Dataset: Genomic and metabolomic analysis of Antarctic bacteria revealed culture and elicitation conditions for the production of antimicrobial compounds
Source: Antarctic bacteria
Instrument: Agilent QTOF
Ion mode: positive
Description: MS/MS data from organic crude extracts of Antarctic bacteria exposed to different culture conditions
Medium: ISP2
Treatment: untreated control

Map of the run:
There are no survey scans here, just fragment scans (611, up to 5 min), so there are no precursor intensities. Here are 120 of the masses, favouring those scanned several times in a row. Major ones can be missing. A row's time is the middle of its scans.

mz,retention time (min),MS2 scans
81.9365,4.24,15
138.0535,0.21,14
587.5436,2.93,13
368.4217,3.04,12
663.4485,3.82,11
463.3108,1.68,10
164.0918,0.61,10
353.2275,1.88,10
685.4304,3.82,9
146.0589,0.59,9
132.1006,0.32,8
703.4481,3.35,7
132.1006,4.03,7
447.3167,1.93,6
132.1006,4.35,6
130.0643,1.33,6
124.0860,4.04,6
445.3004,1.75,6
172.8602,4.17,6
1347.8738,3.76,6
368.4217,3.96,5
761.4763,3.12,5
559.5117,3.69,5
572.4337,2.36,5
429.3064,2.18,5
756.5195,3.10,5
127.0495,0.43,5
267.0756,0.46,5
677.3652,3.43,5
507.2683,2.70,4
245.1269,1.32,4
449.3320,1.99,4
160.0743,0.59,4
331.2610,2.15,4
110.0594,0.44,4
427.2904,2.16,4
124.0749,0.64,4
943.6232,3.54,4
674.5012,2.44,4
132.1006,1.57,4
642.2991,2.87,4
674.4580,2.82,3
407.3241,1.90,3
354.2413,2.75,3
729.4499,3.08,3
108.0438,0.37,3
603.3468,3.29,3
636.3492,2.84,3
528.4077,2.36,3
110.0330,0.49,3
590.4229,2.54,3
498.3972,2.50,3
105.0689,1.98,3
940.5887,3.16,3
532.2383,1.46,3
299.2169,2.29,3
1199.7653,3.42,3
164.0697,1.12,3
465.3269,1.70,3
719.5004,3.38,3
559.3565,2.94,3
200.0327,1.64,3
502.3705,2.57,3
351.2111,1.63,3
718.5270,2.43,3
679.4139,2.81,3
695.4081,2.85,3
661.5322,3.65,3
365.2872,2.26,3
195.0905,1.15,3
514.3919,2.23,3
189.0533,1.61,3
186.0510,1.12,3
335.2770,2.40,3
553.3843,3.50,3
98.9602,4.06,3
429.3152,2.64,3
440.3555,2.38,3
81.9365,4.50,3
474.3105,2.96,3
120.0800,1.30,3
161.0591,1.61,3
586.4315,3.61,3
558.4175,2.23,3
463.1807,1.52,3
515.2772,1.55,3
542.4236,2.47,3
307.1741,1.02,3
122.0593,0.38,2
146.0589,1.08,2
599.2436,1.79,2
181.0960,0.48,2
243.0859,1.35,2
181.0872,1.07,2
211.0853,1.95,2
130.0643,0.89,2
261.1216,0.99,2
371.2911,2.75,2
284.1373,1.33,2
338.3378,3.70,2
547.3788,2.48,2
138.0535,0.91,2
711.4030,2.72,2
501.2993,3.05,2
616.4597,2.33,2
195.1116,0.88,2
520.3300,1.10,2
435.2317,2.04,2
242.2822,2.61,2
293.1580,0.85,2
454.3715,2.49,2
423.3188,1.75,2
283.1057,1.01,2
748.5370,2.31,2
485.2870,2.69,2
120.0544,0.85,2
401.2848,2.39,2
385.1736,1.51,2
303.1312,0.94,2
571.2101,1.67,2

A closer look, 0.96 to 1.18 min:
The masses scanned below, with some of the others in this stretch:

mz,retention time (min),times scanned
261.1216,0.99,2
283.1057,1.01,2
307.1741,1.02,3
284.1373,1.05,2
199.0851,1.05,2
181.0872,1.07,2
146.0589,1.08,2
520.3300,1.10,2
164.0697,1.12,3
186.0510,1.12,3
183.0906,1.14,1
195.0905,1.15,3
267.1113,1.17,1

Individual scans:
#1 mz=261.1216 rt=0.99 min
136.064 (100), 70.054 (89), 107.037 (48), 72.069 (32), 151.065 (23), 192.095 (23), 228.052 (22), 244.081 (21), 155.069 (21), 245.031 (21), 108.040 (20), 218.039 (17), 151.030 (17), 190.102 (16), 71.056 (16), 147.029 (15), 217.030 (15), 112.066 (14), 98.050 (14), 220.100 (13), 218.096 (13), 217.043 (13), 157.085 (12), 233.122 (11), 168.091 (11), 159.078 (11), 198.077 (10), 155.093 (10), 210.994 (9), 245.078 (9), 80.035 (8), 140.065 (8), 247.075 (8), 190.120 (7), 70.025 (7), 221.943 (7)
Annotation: Composition C14H17N2O3+; not identified further. A better scan would help confirm this. Much of the strong signal is not assigned to this ion.

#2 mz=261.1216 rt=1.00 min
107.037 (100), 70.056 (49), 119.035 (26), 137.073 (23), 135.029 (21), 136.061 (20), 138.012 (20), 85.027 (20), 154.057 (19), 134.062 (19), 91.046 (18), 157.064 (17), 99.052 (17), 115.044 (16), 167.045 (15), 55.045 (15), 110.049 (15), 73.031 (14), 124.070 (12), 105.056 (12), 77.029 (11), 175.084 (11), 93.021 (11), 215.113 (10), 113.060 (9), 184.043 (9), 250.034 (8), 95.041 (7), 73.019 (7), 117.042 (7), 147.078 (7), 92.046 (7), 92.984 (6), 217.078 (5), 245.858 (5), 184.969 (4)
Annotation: Composition C14H17N2O3+; not identified further. A better scan would help confirm this. Much of the strong signal is not assigned to this ion.

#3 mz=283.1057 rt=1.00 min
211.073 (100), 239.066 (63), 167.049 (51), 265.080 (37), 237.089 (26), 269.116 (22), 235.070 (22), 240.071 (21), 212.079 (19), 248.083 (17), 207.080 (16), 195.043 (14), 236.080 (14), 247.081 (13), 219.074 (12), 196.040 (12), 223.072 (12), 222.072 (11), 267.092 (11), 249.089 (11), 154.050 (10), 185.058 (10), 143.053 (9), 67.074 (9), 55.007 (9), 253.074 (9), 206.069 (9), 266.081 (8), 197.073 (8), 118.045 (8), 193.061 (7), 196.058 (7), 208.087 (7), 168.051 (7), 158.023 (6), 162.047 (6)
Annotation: Composition C16H15N2O3+; not identified further. A better scan would help confirm this.

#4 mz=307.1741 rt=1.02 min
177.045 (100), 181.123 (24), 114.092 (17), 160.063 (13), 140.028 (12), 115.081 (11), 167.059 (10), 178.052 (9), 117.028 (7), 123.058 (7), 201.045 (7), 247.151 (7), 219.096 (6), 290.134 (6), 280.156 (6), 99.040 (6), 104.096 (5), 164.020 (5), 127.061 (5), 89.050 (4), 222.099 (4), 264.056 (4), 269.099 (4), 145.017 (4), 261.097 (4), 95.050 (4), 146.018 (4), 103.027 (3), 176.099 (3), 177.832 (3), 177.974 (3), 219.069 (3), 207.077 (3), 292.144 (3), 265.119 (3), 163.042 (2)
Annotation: Tentative composition C15H23N4O3+. A better scan would help confirm this. Much of the strong signal is not assigned to this ion.

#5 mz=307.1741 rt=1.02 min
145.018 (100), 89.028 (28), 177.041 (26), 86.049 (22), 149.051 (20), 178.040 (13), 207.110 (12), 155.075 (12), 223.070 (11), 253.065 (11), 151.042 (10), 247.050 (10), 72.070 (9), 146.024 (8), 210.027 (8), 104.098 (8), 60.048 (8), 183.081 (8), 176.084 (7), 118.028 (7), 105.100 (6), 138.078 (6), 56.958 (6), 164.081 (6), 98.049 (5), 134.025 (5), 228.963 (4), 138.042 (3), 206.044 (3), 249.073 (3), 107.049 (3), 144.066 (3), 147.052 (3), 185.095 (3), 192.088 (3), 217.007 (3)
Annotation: Tentative composition C15H23N4O3+. A better scan would help confirm this. Much of the strong signal is not assigned to this ion.

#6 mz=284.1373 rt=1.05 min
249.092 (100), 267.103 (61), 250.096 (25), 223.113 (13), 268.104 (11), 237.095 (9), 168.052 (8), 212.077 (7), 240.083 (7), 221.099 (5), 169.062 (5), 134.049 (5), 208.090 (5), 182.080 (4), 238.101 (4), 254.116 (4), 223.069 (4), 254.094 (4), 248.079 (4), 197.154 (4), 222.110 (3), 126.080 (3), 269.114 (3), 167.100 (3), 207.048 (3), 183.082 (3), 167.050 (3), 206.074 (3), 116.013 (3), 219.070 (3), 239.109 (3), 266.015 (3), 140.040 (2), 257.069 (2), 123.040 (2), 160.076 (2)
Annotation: Tentative composition C16H18N3O2+. A better scan would help confirm this.

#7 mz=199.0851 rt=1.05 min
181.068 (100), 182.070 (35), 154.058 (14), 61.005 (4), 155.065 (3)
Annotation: Tentative composition C12H11N2O+. A better scan would help confirm this. Much of the strong signal is not assigned to this ion.

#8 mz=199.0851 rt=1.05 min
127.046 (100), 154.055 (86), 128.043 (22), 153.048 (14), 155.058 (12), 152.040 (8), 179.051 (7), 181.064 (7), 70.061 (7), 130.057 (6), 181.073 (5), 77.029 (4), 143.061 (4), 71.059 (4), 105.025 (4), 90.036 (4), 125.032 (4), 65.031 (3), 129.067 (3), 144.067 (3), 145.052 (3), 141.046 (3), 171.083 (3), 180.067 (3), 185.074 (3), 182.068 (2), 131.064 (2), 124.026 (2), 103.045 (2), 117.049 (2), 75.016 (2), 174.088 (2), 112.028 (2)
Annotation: Tentative composition C12H11N2O+. A better scan would help confirm this. Much of the strong signal is not assigned to this ion.

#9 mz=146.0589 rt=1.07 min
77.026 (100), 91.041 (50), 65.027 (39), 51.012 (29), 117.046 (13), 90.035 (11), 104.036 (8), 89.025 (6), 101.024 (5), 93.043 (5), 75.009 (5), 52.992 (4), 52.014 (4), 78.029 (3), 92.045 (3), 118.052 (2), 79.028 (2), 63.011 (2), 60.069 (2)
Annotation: Tentative composition C9H8NO+. A better scan would help confirm this. Confidence 0.84.
Annotated peaks: 90.035 = C6H4N+ loss of C3H4O

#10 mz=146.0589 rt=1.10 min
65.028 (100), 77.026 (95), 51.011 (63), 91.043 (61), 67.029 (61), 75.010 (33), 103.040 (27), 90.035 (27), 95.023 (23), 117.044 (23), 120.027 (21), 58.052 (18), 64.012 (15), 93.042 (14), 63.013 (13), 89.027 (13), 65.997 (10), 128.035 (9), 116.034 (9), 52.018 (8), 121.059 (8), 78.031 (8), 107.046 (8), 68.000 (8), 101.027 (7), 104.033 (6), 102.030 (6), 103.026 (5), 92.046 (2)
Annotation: Tentative composition C9H8NO+. A better scan would help confirm this. Much of the strong signal is not assigned to this ion.

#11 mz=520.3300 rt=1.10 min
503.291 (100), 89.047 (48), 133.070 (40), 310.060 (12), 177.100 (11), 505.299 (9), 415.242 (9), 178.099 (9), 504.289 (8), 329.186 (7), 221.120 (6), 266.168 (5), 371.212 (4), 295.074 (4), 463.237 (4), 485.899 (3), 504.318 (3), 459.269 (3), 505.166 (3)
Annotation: Composition C22H50NO12+; not identified further. A better scan would help confirm this.

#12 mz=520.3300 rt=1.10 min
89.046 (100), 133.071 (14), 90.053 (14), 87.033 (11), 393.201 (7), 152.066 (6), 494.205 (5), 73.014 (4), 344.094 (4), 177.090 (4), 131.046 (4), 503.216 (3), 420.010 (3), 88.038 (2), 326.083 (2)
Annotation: Tentative composition C22H50NO12+. Confidence 0.77. Class: Organooxygen compounds. A better scan would help confirm this.

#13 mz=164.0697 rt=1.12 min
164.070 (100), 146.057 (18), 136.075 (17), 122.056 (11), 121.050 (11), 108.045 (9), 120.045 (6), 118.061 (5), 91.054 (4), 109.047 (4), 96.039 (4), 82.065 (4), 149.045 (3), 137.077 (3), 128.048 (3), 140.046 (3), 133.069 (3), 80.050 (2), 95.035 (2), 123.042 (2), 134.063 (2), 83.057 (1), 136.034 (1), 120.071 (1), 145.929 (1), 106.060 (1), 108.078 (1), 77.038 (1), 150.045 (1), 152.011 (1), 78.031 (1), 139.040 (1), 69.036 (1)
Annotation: C9H10NO2+; most likely C9H9NO2 as [M+H]+. No structure assigned. Confidence 0.84.
Annotated peaks: 77.038 = C6H5+ loss of C3H5NO2; 80.050 = C5H6N+ loss of C4H4O2; 82.065 = C5H8N+ loss of C4H2O2; 91.054 = C7H7+ loss of C2H3NO2; 108.045 = C6H6NO+ loss of C3H4O; 120.045 = C7H6NO+ loss of C2H4O; 123.042 = C7H7O2+ loss of C2H3N; 128.048 = C9H6N+ loss of 2 H2O; 136.075 = C8H10NO+ loss of CO; 164.070 = C9H10NO2+ (precursor)
Chance of each structure: 1,6,7,8-tetrahydroquinoline-2,5-dione, O=C1CCCc2[nH]c(=O)ccc21 as [M+H]+: 14%; 3-hydroxy-5-methyl-5,6-dihydrocyclopenta[b]pyridin-7-one, CC1CC(=O)c2ncc(O)cc21 as [M+H]+: 6%; Adrenalone, CNCC(=O)c1ccc(O)c(O)c1 as [M+H-H2O]+: 6%; something else: 74%

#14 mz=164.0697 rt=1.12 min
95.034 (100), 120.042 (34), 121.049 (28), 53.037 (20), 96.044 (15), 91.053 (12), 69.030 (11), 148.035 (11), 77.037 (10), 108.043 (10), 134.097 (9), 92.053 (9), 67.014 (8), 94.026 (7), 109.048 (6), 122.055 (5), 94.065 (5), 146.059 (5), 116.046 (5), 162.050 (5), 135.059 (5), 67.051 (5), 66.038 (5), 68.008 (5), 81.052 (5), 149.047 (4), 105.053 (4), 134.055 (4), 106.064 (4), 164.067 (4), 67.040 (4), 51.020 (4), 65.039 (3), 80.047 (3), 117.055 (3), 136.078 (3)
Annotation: C9H10NO2+; most likely C9H9NO2 as [M+H]+. No structure assigned. Much of the strong signal is not assigned to this ion.

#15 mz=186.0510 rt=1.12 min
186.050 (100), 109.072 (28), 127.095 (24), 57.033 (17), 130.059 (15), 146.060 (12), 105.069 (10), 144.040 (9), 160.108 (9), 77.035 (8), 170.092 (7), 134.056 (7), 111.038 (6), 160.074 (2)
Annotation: Comes out with scan 13, and the two masses fit one molecule, C9H9NO2, as [M+H]+ there and [M+Na]+ here. The ion is then C9H9NNaO2+.

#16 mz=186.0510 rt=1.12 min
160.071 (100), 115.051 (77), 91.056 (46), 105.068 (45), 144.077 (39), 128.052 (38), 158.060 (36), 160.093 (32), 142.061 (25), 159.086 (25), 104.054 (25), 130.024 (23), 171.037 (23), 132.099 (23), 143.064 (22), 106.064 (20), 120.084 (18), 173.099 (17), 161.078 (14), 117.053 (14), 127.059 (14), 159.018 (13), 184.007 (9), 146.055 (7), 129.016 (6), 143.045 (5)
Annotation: Appears at about the same time as scan 13, and the two masses fit one molecule, C9H9NO2, as [M+H]+ there and [M+Na]+ here. The ion is then C9H9NNaO2+.

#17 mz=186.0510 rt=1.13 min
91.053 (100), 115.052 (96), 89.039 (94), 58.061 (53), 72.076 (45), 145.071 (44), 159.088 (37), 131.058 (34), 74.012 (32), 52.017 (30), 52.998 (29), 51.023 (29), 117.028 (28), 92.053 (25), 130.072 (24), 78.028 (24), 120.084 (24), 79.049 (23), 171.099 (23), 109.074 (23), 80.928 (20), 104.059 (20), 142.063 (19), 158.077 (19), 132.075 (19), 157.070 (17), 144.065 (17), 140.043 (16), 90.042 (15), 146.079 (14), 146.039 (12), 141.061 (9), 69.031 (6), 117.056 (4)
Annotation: Comes out with scan 13, and the two masses fit one molecule, C9H9NO2, as [M+H]+ there and [M+Na]+ here. Without that clue: Small ions: 52.017 C3H2N+, 51.023 C4H3+.

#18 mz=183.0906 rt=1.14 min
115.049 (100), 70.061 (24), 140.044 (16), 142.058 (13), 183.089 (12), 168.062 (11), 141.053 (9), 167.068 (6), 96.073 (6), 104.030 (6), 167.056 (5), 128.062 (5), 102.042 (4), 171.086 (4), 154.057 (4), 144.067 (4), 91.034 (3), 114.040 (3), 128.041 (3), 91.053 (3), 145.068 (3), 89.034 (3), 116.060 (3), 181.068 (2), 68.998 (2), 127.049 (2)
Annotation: C12H11N2+; most likely C12H10N2 as [M+H]+. No structure assigned. Much of the strong signal is not assigned to this ion.

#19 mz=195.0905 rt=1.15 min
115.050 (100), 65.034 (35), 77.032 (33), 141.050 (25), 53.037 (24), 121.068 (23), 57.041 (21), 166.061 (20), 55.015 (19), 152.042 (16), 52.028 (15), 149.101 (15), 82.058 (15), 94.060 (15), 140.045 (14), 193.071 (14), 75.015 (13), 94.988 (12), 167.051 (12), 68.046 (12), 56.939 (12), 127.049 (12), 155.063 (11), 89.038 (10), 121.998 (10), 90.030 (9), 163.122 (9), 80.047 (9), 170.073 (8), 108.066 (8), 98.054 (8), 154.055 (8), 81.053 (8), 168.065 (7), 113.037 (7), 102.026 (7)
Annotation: Composition C13H11N2+; not identified further. A better scan would help confirm this. Much of the strong signal is not assigned to this ion.

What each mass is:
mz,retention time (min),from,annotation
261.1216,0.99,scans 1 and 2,probably C14H17N2O3+ (the spectrum may be mixed)
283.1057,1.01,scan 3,probably C16H15N2O3+
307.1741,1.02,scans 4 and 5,tentatively C15H23N4O3+ (the spectrum may be mixed)
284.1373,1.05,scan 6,tentatively C16H18N3O2+
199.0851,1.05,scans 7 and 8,tentatively C12H11N2O+ (the spectrum may be mixed)
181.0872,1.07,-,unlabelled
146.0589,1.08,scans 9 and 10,tentatively C9H8NO+
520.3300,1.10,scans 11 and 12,probably C22H50NO12+
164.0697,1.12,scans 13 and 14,probably C9H9NO2 [M+H]+
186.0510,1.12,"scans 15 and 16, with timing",probably [M+Na]+ of the molecule that gives 164.0697 (C9H9NO2)
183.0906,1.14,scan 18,probably C12H10N2 [M+H]+ (the spectrum may be mixed)
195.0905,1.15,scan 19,probably C13H11N2+ (the spectrum may be mixed)
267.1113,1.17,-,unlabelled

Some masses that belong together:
- At 1.12 min, 2 masses probably come from one molecule, C9H9NO2: 164.0697 [M+H]+ and 186.0510 [M+Na]+.